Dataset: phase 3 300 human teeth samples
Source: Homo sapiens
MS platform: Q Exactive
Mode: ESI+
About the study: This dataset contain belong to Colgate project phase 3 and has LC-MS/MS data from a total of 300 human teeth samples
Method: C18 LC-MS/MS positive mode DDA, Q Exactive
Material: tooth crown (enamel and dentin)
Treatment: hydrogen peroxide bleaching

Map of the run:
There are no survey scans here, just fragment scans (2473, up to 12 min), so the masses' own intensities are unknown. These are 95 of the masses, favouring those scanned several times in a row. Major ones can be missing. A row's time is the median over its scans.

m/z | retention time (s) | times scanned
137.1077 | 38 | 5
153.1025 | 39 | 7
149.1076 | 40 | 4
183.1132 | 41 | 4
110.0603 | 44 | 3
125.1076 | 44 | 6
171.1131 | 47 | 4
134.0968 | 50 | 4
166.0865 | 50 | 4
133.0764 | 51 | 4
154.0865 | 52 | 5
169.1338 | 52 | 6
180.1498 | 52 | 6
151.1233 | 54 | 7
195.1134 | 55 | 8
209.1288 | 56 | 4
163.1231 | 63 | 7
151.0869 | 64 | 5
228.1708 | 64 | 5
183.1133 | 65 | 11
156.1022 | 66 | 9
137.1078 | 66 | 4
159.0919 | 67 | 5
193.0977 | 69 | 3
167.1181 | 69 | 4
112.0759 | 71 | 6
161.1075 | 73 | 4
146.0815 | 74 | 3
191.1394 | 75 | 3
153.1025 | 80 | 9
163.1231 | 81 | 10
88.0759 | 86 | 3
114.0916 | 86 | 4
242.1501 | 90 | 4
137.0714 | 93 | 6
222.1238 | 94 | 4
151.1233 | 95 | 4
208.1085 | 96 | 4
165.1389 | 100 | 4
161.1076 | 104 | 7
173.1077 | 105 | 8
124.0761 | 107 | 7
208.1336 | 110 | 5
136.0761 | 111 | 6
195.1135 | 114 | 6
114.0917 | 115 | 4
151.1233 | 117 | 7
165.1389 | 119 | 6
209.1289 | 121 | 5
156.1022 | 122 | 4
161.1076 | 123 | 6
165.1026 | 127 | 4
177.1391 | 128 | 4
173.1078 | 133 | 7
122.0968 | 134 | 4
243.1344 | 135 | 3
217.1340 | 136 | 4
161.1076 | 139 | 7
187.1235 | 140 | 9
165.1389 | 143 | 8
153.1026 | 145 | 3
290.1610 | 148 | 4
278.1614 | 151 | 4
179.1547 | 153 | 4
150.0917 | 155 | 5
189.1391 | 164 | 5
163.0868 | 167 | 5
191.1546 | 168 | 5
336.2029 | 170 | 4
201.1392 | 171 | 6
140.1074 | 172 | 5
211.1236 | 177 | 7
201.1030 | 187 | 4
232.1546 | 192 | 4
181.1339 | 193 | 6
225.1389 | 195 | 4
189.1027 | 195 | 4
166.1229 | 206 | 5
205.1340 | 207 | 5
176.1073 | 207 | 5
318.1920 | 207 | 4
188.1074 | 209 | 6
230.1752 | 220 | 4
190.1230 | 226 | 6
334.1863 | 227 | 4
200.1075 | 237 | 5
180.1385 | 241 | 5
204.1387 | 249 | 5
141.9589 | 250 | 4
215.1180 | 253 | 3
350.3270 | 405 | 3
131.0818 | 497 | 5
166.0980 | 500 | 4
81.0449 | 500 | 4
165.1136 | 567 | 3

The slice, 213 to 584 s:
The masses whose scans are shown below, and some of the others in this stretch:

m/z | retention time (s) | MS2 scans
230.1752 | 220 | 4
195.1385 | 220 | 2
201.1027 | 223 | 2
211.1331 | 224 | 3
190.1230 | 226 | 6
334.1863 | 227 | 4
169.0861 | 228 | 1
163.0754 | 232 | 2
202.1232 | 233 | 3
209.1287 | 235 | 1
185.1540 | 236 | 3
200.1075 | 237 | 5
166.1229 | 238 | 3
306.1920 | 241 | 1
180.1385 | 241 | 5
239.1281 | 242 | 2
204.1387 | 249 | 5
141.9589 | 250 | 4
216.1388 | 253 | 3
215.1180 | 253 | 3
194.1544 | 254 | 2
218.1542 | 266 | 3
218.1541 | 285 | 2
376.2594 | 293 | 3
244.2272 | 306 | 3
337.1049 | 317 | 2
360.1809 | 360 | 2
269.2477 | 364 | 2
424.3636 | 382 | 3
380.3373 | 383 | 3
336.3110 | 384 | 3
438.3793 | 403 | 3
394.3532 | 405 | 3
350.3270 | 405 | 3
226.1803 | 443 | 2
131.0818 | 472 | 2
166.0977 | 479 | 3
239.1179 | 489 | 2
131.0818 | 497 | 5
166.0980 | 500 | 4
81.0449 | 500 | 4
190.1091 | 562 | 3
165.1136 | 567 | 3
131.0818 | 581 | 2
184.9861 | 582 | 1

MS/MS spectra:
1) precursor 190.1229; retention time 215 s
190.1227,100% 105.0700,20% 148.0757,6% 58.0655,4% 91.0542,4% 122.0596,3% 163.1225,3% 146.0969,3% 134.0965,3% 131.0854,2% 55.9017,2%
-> Ion formula C12H16NO+; adduct and structure open. Estimated probability 0.99.
Peaks:
- 58.0655 C3H8N+
- 91.0542 C7H7+ loss of C5H9NO
- 105.0700 C8H9+ loss of C4H7NO
- 122.0596 C7H8NO+ loss of C5H8
- 131.0854 C10H11+ loss of C2H5NO
- 134.0965 C9H12N+ loss of C3H4O
- 146.0969 C10H12N+ loss of C2H4O
- 148.0757 C9H10NO+ loss of C3H6
- 190.1227 precursor

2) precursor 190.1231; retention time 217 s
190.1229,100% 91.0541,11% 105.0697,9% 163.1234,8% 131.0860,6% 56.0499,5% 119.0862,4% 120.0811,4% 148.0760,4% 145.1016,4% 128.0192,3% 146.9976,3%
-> Ion formula C12H16NO+; adduct and structure open. Estimated probability 1.00.
Peaks:
- 56.0499 C3H6N+
- 91.0541 C7H7+ loss of C5H9NO
- 105.0697 C8H9+ loss of C4H7NO
- 119.0862 C9H11+ loss of C3H5NO
- 120.0811 C8H10N+ loss of C4H6O
- 131.0860 C10H11+ loss of C2H5NO
- 145.1016 C11H13+ loss of CH3NO
- 148.0760 C9H10NO+ loss of C3H6
- 190.1229 precursor

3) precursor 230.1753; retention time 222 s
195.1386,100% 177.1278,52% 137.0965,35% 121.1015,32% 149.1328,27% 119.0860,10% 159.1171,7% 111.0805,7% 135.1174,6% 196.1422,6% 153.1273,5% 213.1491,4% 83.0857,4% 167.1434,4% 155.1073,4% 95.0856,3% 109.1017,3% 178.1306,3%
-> C12H24NO3+; most likely C12H20O3 as [M+NH4]+. No structure assigned. Estimated probability 0.97. Class: Lactones.
Peaks:
- 83.0857 C6H11+
- 111.0805 C7H11O+
- 119.0860 C9H11+
- 121.1015 C9H13+
- 135.1174 C10H15+
- 137.0965 C9H13O+
- 149.1328 C11H17+
- 153.1273 C10H17O+ loss of C2H7NO2
- 159.1171 C12H15+
- 177.1278 C12H17O+ loss of 2 H2O + NH3
- 195.1386 C12H19O2+ loss of H2O + NH3
- 213.1491 C12H21O3+ loss of NH3

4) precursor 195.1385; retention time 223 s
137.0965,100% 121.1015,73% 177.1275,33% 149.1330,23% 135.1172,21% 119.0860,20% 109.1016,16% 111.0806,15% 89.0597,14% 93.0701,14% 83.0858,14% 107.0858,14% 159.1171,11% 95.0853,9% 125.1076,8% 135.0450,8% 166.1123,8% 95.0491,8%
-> Comes out with scan 3, and together they fit one molecule, C12H20O3, as [M+NH4]+ there and [M+H-H2O]+ here. The ion is then C12H19O2+.
Peaks:
- 83.0858 C6H11+
- 93.0701 C7H9+
- 95.0491 C6H7O+
- 95.0853 C7H11+
- 107.0858 C8H11+ loss of C4H8O2
- 109.1016 C8H13+ loss of C4H6O2
- 111.0806 C7H11O+ loss of C5H8O
- 119.0860 C9H11+ loss of C3H8O2
- 121.1015 C9H13+ loss of C3H6O2
- 135.1172 C10H15+ loss of C2H4O2
- 137.0965 C9H13O+ loss of C3H6O
- 149.1330 C11H17+ loss of CH2O2
- 159.1171 C12H15+ loss of 2 H2O
- 177.1275 C12H17O+ loss of H2O

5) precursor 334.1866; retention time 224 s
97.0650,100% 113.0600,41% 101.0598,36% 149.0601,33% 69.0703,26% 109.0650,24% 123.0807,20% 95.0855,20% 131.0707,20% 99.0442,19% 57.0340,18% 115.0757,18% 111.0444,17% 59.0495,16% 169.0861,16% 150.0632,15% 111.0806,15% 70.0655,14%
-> C15H28NO7+; most likely C15H24O7 as [M+NH4]+. No structure assigned. Estimated probability 0.90.
Peaks:
- 57.0340 C3H5O+
- 59.0495 C3H7O+
- 69.0703 C5H9+
- 95.0855 C7H11+
- 97.0650 C6H9O+
- 99.0442 C5H7O2+
- 101.0598 C5H9O2+
- 109.0650 C7H9O+
- 111.0444 C6H7O2+
- 111.0806 C7H11O+
- 113.0600 C6H9O2+
- 115.0757 C6H11O2+
- 123.0807 C8H11O+
- 131.0707 C6H11O3+
- 149.0601 C9H9O2+
- 169.0861 C9H13O3+
Ranked candidates for C15H24O7 [M+NH4]+:
- CC1(C)OCC(C2OC(C)(C)OC2C2OC(C)(C)OC2=O)O1 11%
- something else 89%

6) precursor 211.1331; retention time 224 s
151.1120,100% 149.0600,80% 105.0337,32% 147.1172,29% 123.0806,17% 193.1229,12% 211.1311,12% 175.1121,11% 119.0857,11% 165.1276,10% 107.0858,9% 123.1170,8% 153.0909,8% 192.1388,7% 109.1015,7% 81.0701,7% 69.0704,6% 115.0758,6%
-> Ion formula C12H19O3+; adduct and structure open. Estimated probability 1.00.
Peaks:
- 69.0704 C5H9+
- 81.0701 C6H9+
- 105.0337 C7H5O+
- 107.0858 C8H11+
- 109.1015 C8H13+
- 115.0758 C6H11O2+ loss of C6H8O
- 119.0857 C9H11+ loss of C3H8O3
- 123.0806 C8H11O+ loss of C4H8O2
- 123.1170 C9H15+ loss of C3H4O3
- 147.1172 C11H15+ loss of CH2O2 + H2O
- 149.0600 C9H9O2+
- 151.1120 C10H15O+ loss of C2H4O2
- 153.0909 C9H13O2+ loss of C3H6O
- 165.1276 C11H17O+ loss of CH2O2
- 175.1121 C12H15O+ loss of 2 H2O
- 193.1229 C12H17O2+ loss of H2O
- 211.1311 precursor

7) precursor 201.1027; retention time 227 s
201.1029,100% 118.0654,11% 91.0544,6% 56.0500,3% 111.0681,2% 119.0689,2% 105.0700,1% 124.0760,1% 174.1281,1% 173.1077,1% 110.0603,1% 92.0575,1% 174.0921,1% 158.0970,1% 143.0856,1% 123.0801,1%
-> C12H13N2O+; most likely C12H12N2O as [M+H]+. No structure assigned. Estimated probability 0.89.
Peaks:
- 56.0500 C3H6N+
- 91.0544 C7H7+
- 105.0700 C8H9+ loss of C4H4N2O
- 110.0603 C6H8NO+ loss of C6H5N
- 118.0654 C8H8N+ loss of C4H5NO
- 123.0801 C8H11O+ loss of C4H2N2
- 124.0760 C7H10NO+ loss of C5H3N
- 143.0856 C11H11+ loss of CH2N2O
- 158.0970 C11H12N+ loss of HNCO
- 173.1077 C11H13N2+ loss of CO
- 174.0921 C11H12NO+ loss of HCN
- 201.1029 precursor
Ranked candidates for C12H12N2O [M+H]+:
- 4-benzylidene-2-ethyl-1H-imidazol-5-one, CCC1=NC(=Cc2ccccc2)C(=O)N1 38%
- something else 62%

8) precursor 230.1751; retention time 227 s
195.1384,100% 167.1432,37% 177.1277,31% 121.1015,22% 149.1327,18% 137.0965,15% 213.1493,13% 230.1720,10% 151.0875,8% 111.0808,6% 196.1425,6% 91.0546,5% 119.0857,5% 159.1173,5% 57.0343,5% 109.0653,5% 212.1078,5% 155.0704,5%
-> C12H24NO3+; most likely C12H20O3 as [M+NH4]+. No structure assigned. Estimated probability 0.93. Class: Lactones.
Peaks:
- 57.0343 C3H5O+
- 91.0546 C7H7+
- 109.0653 C7H9O+
- 111.0808 C7H11O+
- 119.0857 C9H11+
- 121.1015 C9H13+
- 137.0965 C9H13O+
- 149.1327 C11H17+
- 159.1173 C12H15+
- 167.1432 C11H19O+ loss of CH5NO2
- 177.1277 C12H17O+ loss of 2 H2O + NH3
- 195.1384 C12H19O2+ loss of H2O + NH3
- 213.1493 C12H21O3+ loss of NH3

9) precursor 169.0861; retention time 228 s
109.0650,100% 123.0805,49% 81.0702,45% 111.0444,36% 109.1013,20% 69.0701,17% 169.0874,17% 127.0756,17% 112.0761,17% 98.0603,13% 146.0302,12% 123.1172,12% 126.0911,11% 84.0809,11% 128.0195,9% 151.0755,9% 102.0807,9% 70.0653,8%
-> Precursor ion composition C9H13O3+; no structure assigned.
Peaks:
- 69.0701 C5H9+
- 81.0702 C6H9+ loss of C3H4O3
- 109.0650 C7H9O+ loss of C2H4O2
- 111.0444 C6H7O2+ loss of C3H6O
- 123.0805 C8H11O+ loss of CH2O2
- 127.0756 C7H11O2+ loss of C2H2O
- 151.0755 C9H11O2+ loss of H2O
- 169.0874 precursor

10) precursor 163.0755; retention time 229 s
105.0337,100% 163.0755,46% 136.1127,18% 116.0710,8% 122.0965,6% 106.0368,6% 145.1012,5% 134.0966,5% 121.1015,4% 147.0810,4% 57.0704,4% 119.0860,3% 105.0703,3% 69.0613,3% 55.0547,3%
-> C10H11O2+; most likely C10H10O2 as [M+H]+. No structure assigned. Estimated probability 0.92.
Peaks:
- 105.0337 C7H5O+ loss of C3H6O
- 163.0755 precursor
Ranked candidates for C10H10O2 [M+H]+:
- Benzoylacetone, CC(=O)CC(=O)c1ccccc1 39%
- 1-(7-methoxycyclohepta-1,3,4,6-tetraen-1-yl)ethanone, COC1=CC=C=CC=C1C(C)=O 12%
- oxetan-2-yl(phenyl)methanone, O=C(c1ccccc1)C1CCO1 11%
- Allyl benzoate, C=CCOC(=O)c1ccccc1 8%
- something else 30%

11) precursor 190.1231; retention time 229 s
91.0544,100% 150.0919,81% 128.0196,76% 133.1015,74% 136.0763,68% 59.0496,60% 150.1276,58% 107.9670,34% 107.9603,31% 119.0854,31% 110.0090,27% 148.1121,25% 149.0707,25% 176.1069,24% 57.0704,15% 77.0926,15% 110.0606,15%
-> Ion formula C12H16NO+; adduct and structure open. Estimated probability 0.99.
Peaks:
- 57.0704 C4H9+
- 59.0496 C3H7O+
- 91.0544 C7H7+ loss of C5H9NO
- 110.0606 C6H8NO+ loss of C6H8
- 119.0854 C9H11+ loss of C3H5NO
- 133.1015 C10H13+ loss of C2H3NO
- 136.0763 C8H10NO+ loss of C4H6
- 148.1121 C10H14N+ loss of C2H2O
- 150.0919 C9H12NO+ loss of C3H4
- 176.1069 C11H14NO+ loss of CH2

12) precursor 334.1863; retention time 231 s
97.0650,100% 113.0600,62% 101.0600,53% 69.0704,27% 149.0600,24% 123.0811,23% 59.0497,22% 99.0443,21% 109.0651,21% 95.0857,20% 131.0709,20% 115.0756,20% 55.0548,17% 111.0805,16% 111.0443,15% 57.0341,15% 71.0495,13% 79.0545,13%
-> Ion formula C15H28NO7+; adduct and structure open. Estimated probability 0.98.
Peaks:
- 55.0548 C4H7+
- 57.0341 C3H5O+
- 59.0497 C3H7O+
- 69.0704 C5H9+
- 71.0495 C4H7O+
- 79.0545 C6H7+
- 95.0857 C7H11+
- 97.0650 C6H9O+
- 99.0443 C5H7O2+
- 101.0600 C5H9O2+
- 109.0651 C7H9O+
- 111.0443 C6H7O2+
- 111.0805 C7H11O+
- 113.0600 C6H9O2+
- 115.0756 C6H11O2+
- 123.0811 C8H11O+
- 131.0709 C6H11O3+
- 149.0600 C9H9O2+

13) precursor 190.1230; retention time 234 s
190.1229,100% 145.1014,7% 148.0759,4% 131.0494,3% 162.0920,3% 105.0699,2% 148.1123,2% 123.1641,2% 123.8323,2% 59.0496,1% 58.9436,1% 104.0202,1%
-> Ion formula C12H16NO+; adduct and structure open. Estimated probability 0.96.
Peaks:
- 59.0496 C3H7O+
- 105.0699 C8H9+ loss of C4H7NO
- 131.0494 C9H7O+ loss of C3H9N
- 145.1014 C11H13+ loss of CH3NO
- 148.0759 C9H10NO+ loss of C3H6
- 148.1123 C10H14N+ loss of C2H2O
- 162.0920 C10H12NO+ loss of C2H4
- 190.1229 precursor
Ranked candidates for C12H15NO [M+H]+:
- 3-(4-propan-2-ylphenyl)prop-2-enamide, CC(C)c1ccc(C=CC(N)=O)cc1 29%
- something else 71%

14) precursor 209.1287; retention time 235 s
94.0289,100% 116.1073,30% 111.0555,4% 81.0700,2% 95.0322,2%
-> Ion formula C11H17N2O2+; adduct and structure open. Estimated probability 1.00.
Peaks:
- 94.0289 C5H4NO+
- 116.1073 C6H14NO+ loss of C5H3NO

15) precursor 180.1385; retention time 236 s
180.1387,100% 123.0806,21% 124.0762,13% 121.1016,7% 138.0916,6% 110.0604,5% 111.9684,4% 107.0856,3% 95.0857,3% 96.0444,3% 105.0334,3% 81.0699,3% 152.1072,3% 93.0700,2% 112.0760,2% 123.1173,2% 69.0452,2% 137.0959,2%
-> Ion formula C11H18NO+; adduct and structure open. Estimated probability 1.00.
Peaks:
- 81.0699 C6H9+ loss of C5H9NO
- 93.0700 C7H9+ loss of C4H9NO
- 95.0857 C7H11+ loss of C4H7NO
- 96.0444 C5H6NO+ loss of C6H12
- 107.0856 C8H11+ loss of C3H7NO
- 110.0604 C6H8NO+ loss of C5H10
- 112.0760 C6H10NO+ loss of C5H8
- 121.1016 C9H13+ loss of C2H5NO
- 123.0806 C8H11O+ loss of C3H7N
- 123.1173 C9H15+ loss of C2H3NO
- 124.0762 C7H10NO+ loss of C4H8
- 137.0959 C9H13O+ loss of C2H5N
- 138.0916 C8H12NO+ loss of C3H6
- 152.1072 C9H14NO+ loss of C2H4
- 180.1387 precursor

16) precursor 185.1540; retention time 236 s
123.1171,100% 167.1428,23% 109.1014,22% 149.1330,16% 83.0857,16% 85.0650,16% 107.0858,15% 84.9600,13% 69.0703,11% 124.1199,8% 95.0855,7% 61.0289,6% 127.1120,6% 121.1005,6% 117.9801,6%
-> C11H21O2+; most likely C11H20O2 as [M+H]+. No structure assigned. Estimated probability 0.95.
Peaks:
- 61.0289 C2H5O2+
- 69.0703 C5H9+
- 83.0857 C6H11+
- 85.0650 C5H9O+
- 95.0855 C7H11+ loss of C4H10O2
- 107.0858 C8H11+
- 109.1014 C8H13+ loss of C3H8O2
- 123.1171 C9H15+ loss of C2H6O2
- 127.1120 C8H15O+ loss of C3H6O
- 149.1330 C11H17+ loss of 2 H2O
- 167.1428 C11H19O+ loss of H2O
Ranked candidates for C11H20O2 [M+H]+:
- undecane-2,9-dione, CCC(=O)CCCCCCC(C)=O 10%
- CCC(=O)C1(C)CC(O)CC1(C)C 4%
- something else 86%

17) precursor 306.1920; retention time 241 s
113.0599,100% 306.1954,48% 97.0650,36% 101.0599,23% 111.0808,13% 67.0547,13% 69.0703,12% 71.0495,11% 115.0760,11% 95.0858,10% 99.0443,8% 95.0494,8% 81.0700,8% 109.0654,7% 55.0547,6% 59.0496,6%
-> C14H28NO6+; most likely C14H24O6 as [M+NH4]+. No structure assigned. Estimated probability 0.95.
Peaks:
- 55.0547 C4H7+
- 59.0496 C3H7O+
- 67.0547 C5H7+
- 69.0703 C5H9+
- 71.0495 C4H7O+
- 81.0700 C6H9+
- 95.0494 C6H7O+
- 95.0858 C7H11+
- 97.0650 C6H9O+
- 99.0443 C5H7O2+
- 101.0599 C5H9O2+
- 109.0654 C7H9O+
- 111.0808 C7H11O+
- 113.0599 C6H9O2+
- 115.0760 C6H11O2+
- 306.1954 precursor

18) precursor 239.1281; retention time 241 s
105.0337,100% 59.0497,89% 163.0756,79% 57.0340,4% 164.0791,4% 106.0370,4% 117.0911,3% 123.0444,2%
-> C13H19O4+; most likely C13H18O4 as [M+H]+. No structure assigned. Estimated probability 0.98.
Peaks:
- 57.0340 C3H5O+
- 59.0497 C3H7O+
- 105.0337 C7H5O+
- 163.0756 C10H11O2+ loss of C3H8O2
Ranked candidates for C13H18O4 [M+H]+:
- 2-[2-(2-methoxyethoxy)ethoxy]-1-phenylethanone, COCCOCCOCC(=O)c1ccccc1 14%
- 1-(2-hydroxypropoxy)propan-2-yl benzoate, CC(O)COCC(C)OC(=O)c1ccccc1 9%
- something else 77%

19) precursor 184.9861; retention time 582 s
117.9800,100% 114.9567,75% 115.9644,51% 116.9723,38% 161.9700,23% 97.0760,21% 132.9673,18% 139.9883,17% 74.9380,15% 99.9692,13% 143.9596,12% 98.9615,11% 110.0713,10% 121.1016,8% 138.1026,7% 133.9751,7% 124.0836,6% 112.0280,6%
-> Reads as inorganic or metal-containing ion. Estimated probability 0.80.

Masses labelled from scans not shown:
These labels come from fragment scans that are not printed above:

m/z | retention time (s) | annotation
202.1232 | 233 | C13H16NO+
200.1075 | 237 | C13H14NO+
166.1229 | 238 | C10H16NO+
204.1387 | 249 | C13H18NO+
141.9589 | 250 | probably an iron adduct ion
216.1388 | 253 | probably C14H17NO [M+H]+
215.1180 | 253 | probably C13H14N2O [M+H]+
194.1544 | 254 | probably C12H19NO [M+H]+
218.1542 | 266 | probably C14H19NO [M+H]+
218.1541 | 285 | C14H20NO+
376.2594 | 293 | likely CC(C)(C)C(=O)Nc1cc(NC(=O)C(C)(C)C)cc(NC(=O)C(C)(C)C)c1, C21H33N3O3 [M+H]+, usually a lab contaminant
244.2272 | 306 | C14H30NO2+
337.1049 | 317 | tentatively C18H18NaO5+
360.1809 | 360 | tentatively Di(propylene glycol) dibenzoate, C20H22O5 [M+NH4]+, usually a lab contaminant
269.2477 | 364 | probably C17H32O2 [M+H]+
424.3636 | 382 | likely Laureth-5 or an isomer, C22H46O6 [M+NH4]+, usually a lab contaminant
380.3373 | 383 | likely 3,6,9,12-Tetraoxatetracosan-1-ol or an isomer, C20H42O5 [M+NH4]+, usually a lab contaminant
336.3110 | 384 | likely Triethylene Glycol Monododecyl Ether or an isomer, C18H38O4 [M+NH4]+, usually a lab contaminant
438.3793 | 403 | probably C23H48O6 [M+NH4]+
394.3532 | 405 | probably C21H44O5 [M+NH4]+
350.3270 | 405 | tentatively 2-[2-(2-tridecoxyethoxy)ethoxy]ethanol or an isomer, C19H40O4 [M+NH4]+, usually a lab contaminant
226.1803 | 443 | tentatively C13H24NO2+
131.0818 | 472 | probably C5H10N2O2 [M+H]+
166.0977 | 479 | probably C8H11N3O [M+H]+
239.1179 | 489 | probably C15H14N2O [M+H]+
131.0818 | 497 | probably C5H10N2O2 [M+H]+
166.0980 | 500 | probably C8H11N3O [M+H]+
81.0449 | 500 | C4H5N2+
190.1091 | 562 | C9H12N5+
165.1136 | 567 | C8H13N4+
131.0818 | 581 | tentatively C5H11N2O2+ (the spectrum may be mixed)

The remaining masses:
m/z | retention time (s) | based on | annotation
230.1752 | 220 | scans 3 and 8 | probably C12H20O3 [M+NH4]+
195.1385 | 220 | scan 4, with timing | probably [M+H-H2O]+ of the molecule that gives 230.1752 (C12H20O3)
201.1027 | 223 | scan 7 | probably C12H12N2O [M+H]+
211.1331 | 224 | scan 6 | C12H19O3+
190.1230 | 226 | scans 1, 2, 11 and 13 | C12H16NO+
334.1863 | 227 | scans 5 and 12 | probably C15H24O7 [M+NH4]+
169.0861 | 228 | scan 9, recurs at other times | C9H13O3+ (perhaps background, or a peak's tail)
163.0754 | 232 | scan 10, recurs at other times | probably C10H10O2 [M+H]+ (perhaps background, or a peak's tail)
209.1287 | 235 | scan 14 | C11H17N2O2+
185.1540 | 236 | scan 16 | probably C11H20O2 [M+H]+
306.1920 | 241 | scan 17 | probably C14H24O6 [M+NH4]+
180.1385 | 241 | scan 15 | C11H18NO+
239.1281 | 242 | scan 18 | probably C13H18O4 [M+H]+
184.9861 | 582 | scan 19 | probably an inorganic or metal-containing ion

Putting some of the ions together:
- At 220 s, 2 masses probably come from one molecule, C12H20O3: 230.1752 [M+NH4]+ and 195.1385 [M+H-H2O]+.